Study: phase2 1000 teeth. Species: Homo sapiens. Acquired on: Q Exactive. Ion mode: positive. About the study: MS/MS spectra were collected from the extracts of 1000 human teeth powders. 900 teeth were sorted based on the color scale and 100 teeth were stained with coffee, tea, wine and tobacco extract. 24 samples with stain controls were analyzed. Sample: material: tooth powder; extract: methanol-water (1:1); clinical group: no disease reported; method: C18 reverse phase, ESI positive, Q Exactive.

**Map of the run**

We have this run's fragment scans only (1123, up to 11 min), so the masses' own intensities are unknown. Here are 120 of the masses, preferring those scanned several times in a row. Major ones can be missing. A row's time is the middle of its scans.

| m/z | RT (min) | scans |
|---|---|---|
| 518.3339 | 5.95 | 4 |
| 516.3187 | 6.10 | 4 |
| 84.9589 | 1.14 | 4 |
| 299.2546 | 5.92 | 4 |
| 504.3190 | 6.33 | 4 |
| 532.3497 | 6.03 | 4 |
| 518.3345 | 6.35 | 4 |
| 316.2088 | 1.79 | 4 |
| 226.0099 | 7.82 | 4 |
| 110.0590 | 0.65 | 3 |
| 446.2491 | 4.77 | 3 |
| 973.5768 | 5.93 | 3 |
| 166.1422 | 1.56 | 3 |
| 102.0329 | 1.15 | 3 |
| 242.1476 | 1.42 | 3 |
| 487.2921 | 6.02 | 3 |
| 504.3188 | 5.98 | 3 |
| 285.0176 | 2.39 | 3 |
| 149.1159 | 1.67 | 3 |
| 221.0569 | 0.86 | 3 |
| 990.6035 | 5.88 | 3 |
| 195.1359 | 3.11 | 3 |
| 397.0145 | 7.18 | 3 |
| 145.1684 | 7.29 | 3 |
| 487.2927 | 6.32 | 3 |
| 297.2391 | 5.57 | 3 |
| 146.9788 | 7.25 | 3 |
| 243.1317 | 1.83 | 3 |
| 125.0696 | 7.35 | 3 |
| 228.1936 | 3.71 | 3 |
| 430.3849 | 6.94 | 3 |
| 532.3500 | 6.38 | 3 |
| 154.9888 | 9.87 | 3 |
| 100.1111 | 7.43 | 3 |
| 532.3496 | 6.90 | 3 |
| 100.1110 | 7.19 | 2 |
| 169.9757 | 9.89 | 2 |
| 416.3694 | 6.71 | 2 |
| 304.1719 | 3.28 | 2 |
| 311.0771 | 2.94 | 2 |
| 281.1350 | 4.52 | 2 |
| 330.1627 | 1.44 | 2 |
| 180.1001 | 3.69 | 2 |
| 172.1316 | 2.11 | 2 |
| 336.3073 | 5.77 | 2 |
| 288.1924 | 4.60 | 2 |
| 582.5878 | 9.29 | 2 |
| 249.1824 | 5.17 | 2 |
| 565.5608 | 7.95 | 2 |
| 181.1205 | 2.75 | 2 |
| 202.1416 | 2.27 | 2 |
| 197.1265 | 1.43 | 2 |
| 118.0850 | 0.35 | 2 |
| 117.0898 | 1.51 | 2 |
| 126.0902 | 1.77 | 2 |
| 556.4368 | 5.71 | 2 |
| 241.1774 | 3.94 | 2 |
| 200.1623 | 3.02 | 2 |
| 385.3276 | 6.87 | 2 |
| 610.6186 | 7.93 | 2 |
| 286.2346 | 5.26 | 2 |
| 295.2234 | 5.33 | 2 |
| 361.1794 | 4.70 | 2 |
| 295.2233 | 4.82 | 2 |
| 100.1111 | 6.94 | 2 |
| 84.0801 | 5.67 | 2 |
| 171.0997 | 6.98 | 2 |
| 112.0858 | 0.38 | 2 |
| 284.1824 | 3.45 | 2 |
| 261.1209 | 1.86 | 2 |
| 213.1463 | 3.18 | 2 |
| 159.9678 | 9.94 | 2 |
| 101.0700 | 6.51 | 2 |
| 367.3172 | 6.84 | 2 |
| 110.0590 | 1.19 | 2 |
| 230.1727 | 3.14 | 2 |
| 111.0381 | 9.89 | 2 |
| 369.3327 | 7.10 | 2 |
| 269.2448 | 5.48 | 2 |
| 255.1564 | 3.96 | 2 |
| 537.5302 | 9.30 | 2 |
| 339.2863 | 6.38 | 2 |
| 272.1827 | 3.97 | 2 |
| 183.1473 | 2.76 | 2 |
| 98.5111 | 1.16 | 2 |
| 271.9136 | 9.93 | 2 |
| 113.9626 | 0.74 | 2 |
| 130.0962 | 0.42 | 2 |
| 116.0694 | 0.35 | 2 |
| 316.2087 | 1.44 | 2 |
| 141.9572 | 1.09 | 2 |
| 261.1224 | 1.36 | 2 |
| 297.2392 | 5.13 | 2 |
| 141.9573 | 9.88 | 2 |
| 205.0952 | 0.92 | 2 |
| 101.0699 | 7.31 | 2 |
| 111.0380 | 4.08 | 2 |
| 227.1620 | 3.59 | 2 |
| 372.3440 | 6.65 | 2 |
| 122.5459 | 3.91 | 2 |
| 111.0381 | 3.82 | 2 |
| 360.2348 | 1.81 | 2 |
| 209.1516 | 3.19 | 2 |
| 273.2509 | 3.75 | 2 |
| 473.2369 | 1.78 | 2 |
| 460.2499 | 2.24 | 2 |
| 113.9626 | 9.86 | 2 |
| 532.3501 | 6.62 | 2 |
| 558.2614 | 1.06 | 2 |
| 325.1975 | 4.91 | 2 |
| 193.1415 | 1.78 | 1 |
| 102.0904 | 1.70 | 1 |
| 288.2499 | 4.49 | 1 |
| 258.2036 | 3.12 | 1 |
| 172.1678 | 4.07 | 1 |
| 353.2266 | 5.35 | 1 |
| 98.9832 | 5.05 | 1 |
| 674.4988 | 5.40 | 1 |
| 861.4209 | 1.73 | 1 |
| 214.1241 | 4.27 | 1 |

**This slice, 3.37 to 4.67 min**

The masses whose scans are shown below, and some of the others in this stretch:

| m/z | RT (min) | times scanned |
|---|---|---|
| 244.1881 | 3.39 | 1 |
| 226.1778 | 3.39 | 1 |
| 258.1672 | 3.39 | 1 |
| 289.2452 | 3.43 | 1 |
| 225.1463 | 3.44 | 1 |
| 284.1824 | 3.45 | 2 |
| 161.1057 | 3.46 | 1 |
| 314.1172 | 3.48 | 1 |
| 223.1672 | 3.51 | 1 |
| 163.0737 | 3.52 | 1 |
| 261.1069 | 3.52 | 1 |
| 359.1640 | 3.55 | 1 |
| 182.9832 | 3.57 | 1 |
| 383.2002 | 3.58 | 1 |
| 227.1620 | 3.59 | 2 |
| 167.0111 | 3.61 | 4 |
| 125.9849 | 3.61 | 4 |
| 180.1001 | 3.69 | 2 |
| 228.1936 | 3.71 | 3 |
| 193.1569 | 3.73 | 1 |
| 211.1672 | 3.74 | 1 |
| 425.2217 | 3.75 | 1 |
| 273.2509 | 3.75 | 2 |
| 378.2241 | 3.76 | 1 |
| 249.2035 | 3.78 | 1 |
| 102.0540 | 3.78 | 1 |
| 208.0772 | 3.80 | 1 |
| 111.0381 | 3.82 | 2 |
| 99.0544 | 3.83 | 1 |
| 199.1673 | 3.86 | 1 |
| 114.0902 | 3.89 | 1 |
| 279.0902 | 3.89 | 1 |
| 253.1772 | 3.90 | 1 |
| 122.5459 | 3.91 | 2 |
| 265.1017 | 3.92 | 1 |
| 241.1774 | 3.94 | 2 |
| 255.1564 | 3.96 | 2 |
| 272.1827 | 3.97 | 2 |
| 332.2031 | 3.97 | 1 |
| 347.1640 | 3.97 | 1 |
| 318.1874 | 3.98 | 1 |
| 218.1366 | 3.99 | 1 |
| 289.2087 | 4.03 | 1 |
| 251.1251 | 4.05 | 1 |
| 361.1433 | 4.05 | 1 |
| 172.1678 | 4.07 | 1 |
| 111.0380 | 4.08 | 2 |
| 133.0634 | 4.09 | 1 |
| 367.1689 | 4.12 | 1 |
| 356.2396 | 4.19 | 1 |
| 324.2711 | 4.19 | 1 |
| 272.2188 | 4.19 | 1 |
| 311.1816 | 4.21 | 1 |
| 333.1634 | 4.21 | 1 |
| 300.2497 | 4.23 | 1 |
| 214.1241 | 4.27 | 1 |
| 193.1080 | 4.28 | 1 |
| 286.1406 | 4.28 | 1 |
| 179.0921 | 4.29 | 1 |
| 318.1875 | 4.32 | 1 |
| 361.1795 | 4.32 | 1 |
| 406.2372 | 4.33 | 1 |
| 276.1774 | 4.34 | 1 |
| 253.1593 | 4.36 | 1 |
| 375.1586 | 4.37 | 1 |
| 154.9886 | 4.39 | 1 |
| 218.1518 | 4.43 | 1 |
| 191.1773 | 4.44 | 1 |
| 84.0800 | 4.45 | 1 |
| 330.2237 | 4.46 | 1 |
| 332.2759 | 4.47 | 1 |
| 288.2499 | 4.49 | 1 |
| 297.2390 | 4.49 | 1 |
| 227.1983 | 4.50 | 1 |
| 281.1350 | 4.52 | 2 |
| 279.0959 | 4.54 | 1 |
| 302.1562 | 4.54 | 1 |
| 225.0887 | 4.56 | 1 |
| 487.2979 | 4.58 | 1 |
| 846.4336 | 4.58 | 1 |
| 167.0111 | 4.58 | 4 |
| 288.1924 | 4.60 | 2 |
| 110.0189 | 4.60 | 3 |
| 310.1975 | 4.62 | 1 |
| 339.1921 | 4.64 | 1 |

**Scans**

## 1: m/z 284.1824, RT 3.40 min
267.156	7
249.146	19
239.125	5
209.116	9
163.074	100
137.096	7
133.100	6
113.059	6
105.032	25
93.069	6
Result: Best ion formula, uncertain: C15H26NO4+. Much of the strong signal is not assigned to this ion.

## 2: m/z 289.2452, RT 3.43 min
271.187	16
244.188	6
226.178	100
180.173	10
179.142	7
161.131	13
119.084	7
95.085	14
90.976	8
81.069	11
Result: By mass alone: 81.069 C6H9+. Tentative formulas, best first: C15H33N2O3+, score 0.18.

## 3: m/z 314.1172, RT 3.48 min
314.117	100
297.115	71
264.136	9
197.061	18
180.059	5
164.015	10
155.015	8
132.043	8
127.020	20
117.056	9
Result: Tentative formulas, best first: C18H20NO2S+, score 0.79. Top candidate: [M+H]+ of C18H19NO2S. Assuming C18H20NO2S+: fragment formulas: 264.136 C18H18NO+, 197.061 C10H13O2S+, 164.015 C8H6NOS+, 155.015 C7H7O2S+, 132.043 C8H6NO+, 127.020 C6H7OS+.

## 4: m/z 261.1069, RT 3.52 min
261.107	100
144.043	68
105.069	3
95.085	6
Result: Ion formula C13H18NaO4+; adduct and structure open. This ion alone may not settle the call.

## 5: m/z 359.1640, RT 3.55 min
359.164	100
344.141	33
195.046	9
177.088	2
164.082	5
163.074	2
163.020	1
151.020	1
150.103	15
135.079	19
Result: Level 4: C21H27O3S+.
Peaks: 135.079: C9H11O+ | 150.103: C10H14O+• | 151.020: C8H7OS+ | 163.020: C9H7OS+ | 163.074: C10H11O2+ | 164.082: C10H12O2+• | 195.046: C10H11O2S+ | 344.141: C20H24O3S+• | 359.164: C21H27O3S+ (precursor)

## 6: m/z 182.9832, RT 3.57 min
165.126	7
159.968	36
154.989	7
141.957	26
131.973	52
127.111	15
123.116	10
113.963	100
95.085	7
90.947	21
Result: Reads as inorganic or metal-containing ion. Estimated probability 0.80.

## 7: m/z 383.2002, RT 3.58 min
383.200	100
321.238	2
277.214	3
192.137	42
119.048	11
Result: Ion formula C18H32NaO7+; adduct and structure open. This scan alone may not settle the call.

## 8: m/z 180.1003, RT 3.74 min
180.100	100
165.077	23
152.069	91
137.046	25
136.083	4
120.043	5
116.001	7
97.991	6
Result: Tentatively ethyl 4-(methylamino)benzoate, CCOC(=O)c1ccc(NC)cc1 (C10H13NO2, [M+H]+). Estimated probability 0.54.
Peaks: 120.043: C7H6NO+ (loss of C3H8O) | 137.046: C7H7NO2+• | 152.069: C8H10NO2+ (loss of C2H4) | 165.077: C9H11NO2+• | 180.100: C10H14NO2+ (precursor)
Structure candidates for C10H13NO2 [M+H]+, most likely first: ethyl 4-(methylamino)benzoate, CCOC(=O)c1ccc(NC)cc1, p=54% | something else, p=46%

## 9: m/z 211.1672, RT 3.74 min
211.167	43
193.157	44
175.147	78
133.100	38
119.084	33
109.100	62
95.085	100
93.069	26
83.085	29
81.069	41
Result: Losses from the precursor: H2O to 193.157, 2 H2O to 175.147. By mass alone: 109.100 C8H13+, 95.085 C7H11+, 93.069 C7H9+, 83.085 C6H11+, 81.069 C6H9+.

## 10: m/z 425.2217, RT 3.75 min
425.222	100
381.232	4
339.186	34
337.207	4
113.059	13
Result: Ion C19H34N2NaO7+, likely [M+Na]+ of C19H34N2O7; structure open. Estimated probability 0.88. Likely class: Carboxylic acids and derivatives.
Peaks: 113.059: C6H9O2+ | 337.207: C16H30N2NaO4+ (loss of C3H4O3) | 339.186: C15H28N2NaO5+ (loss of C4H6O2) | 381.232: C18H34N2NaO5+ (loss of CO2) | 425.222: C19H34N2NaO7+ (precursor)
Structure candidates for C19H34N2O7 [M+Na]+, most likely first: C=C(C)C(=O)OCCOC(=O)NCC(C)(C)CC(C)CCNC(=O)OCCO, p=11% | C=C(C)C(=O)OCCOC(=O)NCCC(C)CC(C)(C)CNC(=O)OCCO, p=9% | C=C(C)C(=O)OCCOC(=O)NCC(C)CC(C)(C)CCNC(=O)OCCO (in silico), p=7% | C=C(C)C(=O)OCCOC(=O)NCCC(C)(C)CC(C)CNC(=O)OCCO (in silico), p=6% | something else, p=67%

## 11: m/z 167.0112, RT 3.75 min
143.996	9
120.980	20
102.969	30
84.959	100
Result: Reads as inorganic or metal-containing ion. Estimated probability 0.80.

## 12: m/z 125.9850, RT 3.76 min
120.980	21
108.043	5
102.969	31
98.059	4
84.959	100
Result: Reads as calcium adduct ion (CaC3H4NO2+). Estimated probability 0.65.

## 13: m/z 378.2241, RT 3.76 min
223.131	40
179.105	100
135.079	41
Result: Ion formula C21H32NO5+; adduct and structure open. Estimated probability 1.00.
Peaks: 135.079: C9H11O+ | 179.105: C11H15O2+ | 223.131: C13H19O3+

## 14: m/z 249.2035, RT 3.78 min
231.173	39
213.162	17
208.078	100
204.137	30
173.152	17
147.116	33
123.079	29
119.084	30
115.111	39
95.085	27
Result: Best ion formula, uncertain: C13H29O4+.

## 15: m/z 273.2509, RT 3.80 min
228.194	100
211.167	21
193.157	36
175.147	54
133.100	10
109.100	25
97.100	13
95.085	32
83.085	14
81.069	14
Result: Losses from the precursor: C2H7N to 228.194. Tentative formulas, best first: C15H33N2O2+, score 0.19.

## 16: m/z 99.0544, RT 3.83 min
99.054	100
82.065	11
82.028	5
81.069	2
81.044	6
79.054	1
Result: Ion C4H7N2O+, likely [M+H]+ of C4H6N2O; structure open.

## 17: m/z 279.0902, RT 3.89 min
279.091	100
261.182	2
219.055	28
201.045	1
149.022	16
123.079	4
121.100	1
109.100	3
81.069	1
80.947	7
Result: Ion formula C18H16OP+; adduct and structure open.

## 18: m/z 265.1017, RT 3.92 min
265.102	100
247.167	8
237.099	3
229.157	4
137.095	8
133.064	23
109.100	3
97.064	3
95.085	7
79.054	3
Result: Best ion formula, uncertain: C12H18NaO5+. This ion alone may not settle the call. Estimated probability 0.72.
Peaks: 79.054: C6H7+ | 95.085: C7H11+ | 97.064: C6H9O+ | 109.100: C8H13+ | 133.064: C9H9O+ | 137.095: C9H13O+ | 265.102: C12H18NaO5+ (precursor)

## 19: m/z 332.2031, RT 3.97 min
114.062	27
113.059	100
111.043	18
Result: Best ion formula, uncertain: C16H30NO6+. This scan alone may not settle the call. Estimated probability 0.86.
Peaks: 111.043: C6H7O2+ | 113.059: C6H9O2+

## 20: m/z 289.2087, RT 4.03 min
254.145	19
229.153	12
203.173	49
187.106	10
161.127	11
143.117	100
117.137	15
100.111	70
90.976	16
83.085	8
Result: Ion C14H29N2O4+, likely [M+H]+ of C14H28N2O4; structure open. Estimated probability 0.98.
Peaks: 83.085: C6H11+ | 100.111: C6H14N+ | 117.137: C6H17N2+ | 143.117: C7H15N2O+ | 161.127: C7H17N2O2+ | 187.106: C8H15N2O3+ | 203.173: C10H23N2O2+ (loss of C4H6O2) | 229.153: C11H21N2O3+ (loss of C3H8O)
Structure candidates for C14H28N2O4 [M+H]+, most likely first: CC(C)OC(=O)NCCCCCCNC(=O)OC(C)C, p=19% | something else, p=81%

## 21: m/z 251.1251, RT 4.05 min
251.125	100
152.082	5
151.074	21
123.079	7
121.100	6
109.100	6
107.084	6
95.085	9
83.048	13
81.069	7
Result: Ion formula C14H19O4+; adduct and structure open. Estimated probability 1.00.
Peaks: 81.069: C6H9+ | 83.048: C5H7O+ | 95.085: C7H11+ | 107.084: C8H11+ | 109.100: C8H13+ | 121.100: C9H13+ | 123.079: C8H11O+ | 151.074: C9H11O2+ | 152.082: C9H12O2+• | 251.125: C14H19O4+ (precursor)

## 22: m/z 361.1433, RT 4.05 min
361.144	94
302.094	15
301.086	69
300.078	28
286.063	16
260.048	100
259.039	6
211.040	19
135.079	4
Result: Tentative formulas, best first: C20H25O4S+, score 0.66. Top candidate: [M+H]+ of C20H24O4S. Assuming C20H25O4S+: assigned product ions: 301.086 C17H17O3S+, 259.039 C14H11O3S+, 211.040 C10H11O3S+, 135.079 C9H11O+.

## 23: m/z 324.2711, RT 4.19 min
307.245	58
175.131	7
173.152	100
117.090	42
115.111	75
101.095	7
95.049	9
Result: Ion C16H38NO5+, likely [M+NH4]+ of C16H34O5; structure open. Estimated probability 0.99.
Peaks: 95.049: C6H7O+ | 101.095: C6H13O+ | 115.111: C7H15O+ | 117.090: C6H13O2+ | 173.152: C10H21O2+ | 175.131: C9H19O3+ | 307.245: C16H35O5+ (loss of NH3)
Structure candidates for C16H34O5 [M+NH4]+, most likely first: CCCCOCC(C)OCC(C)OCC(C)OCC(C)O, p=45% | 3-[3-[3-(3-butoxypropoxy)propoxy]propoxy]propan-1-ol, CCCCOCCCOCCCOCCCOCCCO, p=16% | 2-[2-[2-(2-butoxypropoxy)propoxy]propoxy]propan-1-ol, CCCCOC(C)COC(C)COC(C)COC(C)CO, p=4% | something else, p=35%

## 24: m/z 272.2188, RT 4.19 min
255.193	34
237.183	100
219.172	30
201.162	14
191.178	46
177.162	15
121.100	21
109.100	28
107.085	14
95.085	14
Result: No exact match. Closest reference: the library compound, C=CC(C)(O)CCC=C(C)C1CC=C(C)C(=O)O1 ([M+NH4]+ 268.1907), shifted by +4.0313 (+H4). So [M+NH4]+ of C15H26O3. The link is tentative.
Peaks: 95.085: C7H11+ | 107.085: C8H11+ | 109.100: C8H13+ | 121.100: C9H13+ | 177.162: C13H21+ | 191.178: C14H23+ | 201.162: C15H21+ | 219.172: C15H23O+ (loss of 2 H2O + NH3) | 237.183: C15H25O2+ (loss of H2O + NH3)

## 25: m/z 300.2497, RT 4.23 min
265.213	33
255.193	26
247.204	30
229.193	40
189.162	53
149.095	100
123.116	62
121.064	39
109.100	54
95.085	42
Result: Ion C17H34NO3+, likely [M+NH4]+ of C17H30O3; structure open. Estimated probability 0.83.
Peaks: 95.085: C7H11+ | 109.100: C8H13+ | 121.064: C8H9O+ | 123.116: C9H15+ | 149.095: C10H13O+ | 189.162: C14H21+ | 229.193: C17H25+ | 247.204: C17H27O+ (loss of 2 H2O + NH3) | 255.193: C15H27O3+ (loss of C2H7N) | 265.213: C17H29O2+ (loss of H2O + NH3)

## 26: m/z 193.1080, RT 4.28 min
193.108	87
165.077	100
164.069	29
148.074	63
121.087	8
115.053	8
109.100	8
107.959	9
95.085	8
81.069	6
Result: Losses from the precursor: C2H4 to 165.077.

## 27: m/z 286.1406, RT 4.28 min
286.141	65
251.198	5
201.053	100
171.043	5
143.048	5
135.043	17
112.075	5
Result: Ion formula C17H20NO3+; adduct and structure open. Estimated probability 1.00.
Peaks: 112.075: C6H10NO+ | 135.043: C8H7O2+ | 143.048: C10H7O+ | 171.043: C11H7O2+ | 201.053: C12H9O3+ (loss of C5H11N) | 286.141: C17H20NO3+ (precursor)

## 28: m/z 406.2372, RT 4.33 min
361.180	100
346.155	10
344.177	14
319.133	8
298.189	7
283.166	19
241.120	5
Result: Losses from the precursor: C2H7N to 361.180. Tentative formulas, best first: C23H36NO3S+, score 0.68. Top candidate: [M+H]+ of C23H35NO3S. Assuming C23H36NO3S+: assigned product ions: 361.180 C21H29O3S+, 319.133 C18H23O3S+, 283.166 C19H23O2+, 241.120 C16H17O2+.

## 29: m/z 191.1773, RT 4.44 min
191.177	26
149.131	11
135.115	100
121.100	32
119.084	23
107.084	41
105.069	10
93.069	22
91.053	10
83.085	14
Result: Ion formula C14H23+; adduct and structure open. Possibly formed in the source. Estimated probability 1.00.
Peaks: 83.085: C6H11+ | 91.053: C7H7+ | 93.069: C7H9+ (loss of C7H14) | 105.069: C8H9+ (loss of C6H14) | 107.084: C8H11+ (loss of C6H12) | 119.084: C9H11+ (loss of C5H12) | 121.100: C9H13+ (loss of C5H10) | 135.115: C10H15+ (loss of C4H8) | 149.131: C11H17+ (loss of C3H6) | 191.177: C14H23+ (precursor)

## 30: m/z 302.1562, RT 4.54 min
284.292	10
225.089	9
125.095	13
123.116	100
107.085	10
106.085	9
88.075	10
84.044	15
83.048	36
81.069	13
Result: Best ion formula, uncertain: C14H24NO6+. Estimated probability 0.53.
Peaks: 81.069: C6H9+ | 83.048: C5H7O+ | 84.044: C4H6NO+ | 88.075: C4H10NO+ | 106.085: C4H12NO2+ | 107.085: C8H11+ | 123.116: C9H15+ | 125.095: C8H13O+

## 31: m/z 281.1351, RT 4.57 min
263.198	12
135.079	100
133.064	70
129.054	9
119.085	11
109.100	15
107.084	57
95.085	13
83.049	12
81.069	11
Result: Best ion formula, uncertain: C15H21O5+. Estimated probability 0.73.
Peaks: 81.069: C6H9+ | 83.049: C5H7O+ | 95.085: C7H11+ | 107.084: C8H11+ | 109.100: C8H13+ | 119.085: C9H11+ | 129.054: C6H9O3+ | 133.064: C9H9O+ | 135.079: C9H11O+

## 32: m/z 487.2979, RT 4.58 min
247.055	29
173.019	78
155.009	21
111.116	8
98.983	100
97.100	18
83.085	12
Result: Best ion formula, uncertain: C22H48O9P+. Estimated probability 0.51.
Peaks: 83.085: C6H11+ | 97.100: C7H13+ | 98.983: H4O4P+ | 111.116: C8H15+ | 155.009: C3H8O5P+ | 173.019: C3H10O6P+ | 247.055: C6H16O8P+
Structure candidates for C22H47O9P [M+H]+, most likely first: CCCCCCCCCCCCCCCCOOCC(O)COP(=O)(O)OCC(O)CO, p=34% | something else, p=66%

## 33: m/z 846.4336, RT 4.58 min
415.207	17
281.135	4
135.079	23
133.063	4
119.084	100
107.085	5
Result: Best ion formula, uncertain: C48H64NO12+. This ion alone may not settle the call. Estimated probability 0.63.
Peaks: 107.085: C8H11+ | 119.084: C9H11+ | 133.063: C9H9O+ | 135.079: C9H11O+ | 281.135: C15H21O5+ | 415.207: C24H31O6+

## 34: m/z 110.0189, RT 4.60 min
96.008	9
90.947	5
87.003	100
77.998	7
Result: Reads as inorganic or metal-containing ion. This scan alone may not settle the call. Estimated probability 0.90.

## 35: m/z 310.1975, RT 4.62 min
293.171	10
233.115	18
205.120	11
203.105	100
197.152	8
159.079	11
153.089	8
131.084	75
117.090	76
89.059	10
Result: Ion C17H28NO4+, likely [M+NH4]+ of C17H24O4; structure open. Estimated probability 0.95.
Peaks: 117.090: C6H13O2+ | 131.084: C10H11+ | 153.089: C9H13O2+ | 159.079: C11H11O+ | 197.152: C12H21O2+ | 205.120: C13H17O2+ | 233.115: C14H17O3+ | 293.171: C17H25O4+ (loss of NH3)

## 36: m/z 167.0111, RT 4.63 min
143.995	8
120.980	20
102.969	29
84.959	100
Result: Reads as inorganic or metal-containing ion. Estimated probability 0.80.

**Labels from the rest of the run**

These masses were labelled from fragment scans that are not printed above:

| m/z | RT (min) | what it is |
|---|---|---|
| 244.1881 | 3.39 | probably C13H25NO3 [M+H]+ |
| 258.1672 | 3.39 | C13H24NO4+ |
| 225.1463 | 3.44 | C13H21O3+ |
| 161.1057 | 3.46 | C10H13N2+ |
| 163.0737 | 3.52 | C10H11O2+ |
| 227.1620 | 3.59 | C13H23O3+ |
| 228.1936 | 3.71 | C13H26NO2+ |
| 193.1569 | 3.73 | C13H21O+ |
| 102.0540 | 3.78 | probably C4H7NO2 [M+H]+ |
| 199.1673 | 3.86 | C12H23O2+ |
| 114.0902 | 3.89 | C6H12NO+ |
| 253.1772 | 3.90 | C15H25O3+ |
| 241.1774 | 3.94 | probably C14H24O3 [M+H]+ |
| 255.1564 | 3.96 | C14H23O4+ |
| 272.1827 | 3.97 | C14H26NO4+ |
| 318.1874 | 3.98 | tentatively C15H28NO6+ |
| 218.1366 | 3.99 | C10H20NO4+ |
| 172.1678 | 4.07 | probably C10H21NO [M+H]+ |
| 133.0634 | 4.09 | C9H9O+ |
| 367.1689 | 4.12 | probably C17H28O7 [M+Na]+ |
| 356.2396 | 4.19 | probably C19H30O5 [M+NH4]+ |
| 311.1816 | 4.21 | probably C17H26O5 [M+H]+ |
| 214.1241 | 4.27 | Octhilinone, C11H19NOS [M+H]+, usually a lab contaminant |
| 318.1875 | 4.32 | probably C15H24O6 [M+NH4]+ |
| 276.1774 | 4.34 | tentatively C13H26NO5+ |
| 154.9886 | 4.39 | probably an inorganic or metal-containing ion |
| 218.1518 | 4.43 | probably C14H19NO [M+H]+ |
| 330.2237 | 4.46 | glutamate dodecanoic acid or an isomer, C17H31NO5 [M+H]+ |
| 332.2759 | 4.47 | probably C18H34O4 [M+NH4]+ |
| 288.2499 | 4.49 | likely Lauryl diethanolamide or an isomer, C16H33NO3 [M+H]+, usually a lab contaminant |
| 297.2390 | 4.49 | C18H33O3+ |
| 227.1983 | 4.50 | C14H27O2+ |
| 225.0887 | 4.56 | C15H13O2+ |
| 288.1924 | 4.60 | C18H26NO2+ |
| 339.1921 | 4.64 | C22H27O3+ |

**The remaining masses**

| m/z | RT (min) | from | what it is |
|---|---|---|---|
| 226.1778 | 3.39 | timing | probably [M+H-H2O]+ of the molecule that gives 244.1881 (C13H25NO3) |
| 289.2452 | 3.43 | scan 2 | unknown |
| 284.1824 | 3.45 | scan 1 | tentatively C15H26NO4+ (the spectrum may be mixed) |
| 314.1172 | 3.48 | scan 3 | unknown |
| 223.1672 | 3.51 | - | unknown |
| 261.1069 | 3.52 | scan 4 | probably C13H18NaO4+ |
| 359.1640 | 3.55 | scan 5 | C21H27O3S+ |
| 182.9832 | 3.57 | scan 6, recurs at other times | probably an inorganic or metal-containing ion (perhaps background, or a peak's tail) |
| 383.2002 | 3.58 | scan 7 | probably C18H32NaO7+ |
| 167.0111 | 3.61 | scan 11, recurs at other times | probably an inorganic or metal-containing ion (perhaps background, or a peak's tail) |
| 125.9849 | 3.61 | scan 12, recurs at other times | probably a calcium adduct ion (perhaps background, or a peak's tail) |
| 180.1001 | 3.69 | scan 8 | tentatively ethyl 4-(methylamino)benzoate, C10H13NO2 [M+H]+ |
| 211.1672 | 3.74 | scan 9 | unknown |
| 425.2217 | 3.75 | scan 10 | probably C19H34N2O7 [M+Na]+ |
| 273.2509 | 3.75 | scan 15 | unknown |
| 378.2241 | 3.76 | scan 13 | C21H32NO5+ |
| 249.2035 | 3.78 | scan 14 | tentatively C13H29O4+ |
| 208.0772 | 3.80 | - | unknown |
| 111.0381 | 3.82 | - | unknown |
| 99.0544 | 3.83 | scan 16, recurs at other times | probably C4H6N2O [M+H]+ (perhaps background, or a peak's tail) |
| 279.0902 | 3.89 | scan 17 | probably C18H16OP+ |
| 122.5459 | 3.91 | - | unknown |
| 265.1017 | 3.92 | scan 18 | tentatively C12H18NaO5+ |
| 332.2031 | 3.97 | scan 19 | tentatively C16H30NO6+ |
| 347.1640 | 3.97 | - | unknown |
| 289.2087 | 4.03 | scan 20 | probably C14H28N2O4 [M+H]+ |
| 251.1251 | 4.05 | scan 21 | C14H19O4+ |
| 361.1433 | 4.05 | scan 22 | unknown |
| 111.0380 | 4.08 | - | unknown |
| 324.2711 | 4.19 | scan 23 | probably C16H34O5 [M+NH4]+ |
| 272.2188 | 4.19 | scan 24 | probably C15H26O3 [M+NH4]+ |
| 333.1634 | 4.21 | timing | probably [M+Na]+ of the molecule that gives 311.1816 (C17H26O5) |
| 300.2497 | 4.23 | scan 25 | probably C17H30O3 [M+NH4]+ |
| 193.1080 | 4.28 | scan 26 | unknown |
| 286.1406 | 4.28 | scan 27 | C17H20NO3+ |
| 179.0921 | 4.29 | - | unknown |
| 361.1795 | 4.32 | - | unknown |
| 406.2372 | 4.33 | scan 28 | unknown |
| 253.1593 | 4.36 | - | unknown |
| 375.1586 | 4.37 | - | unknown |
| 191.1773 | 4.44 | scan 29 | C14H23+ |
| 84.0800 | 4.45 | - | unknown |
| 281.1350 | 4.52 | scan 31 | tentatively C15H21O5+ |
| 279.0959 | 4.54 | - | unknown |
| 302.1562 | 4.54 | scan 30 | tentatively C14H24NO6+ |
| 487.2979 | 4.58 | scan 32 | tentatively C22H48O9P+ |
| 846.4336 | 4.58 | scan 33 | tentatively C48H64NO12+ |
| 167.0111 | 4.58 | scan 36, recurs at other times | probably an inorganic or metal-containing ion (perhaps background, or a peak's tail) |
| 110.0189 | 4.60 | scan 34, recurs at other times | probably an inorganic or metal-containing ion (perhaps background, or a peak's tail) |
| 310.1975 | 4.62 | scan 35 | probably C17H24O4 [M+NH4]+ |

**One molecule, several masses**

- At 3.39 min, 2 masses probably come from one molecule, C13H25NO3: 244.1881 [M+H]+ and 226.1778 [M+H-H2O]+.
- At 4.21 min, 2 masses probably come from one molecule, C17H26O5: 311.1816 [M+H]+ and 333.1634 [M+Na]+.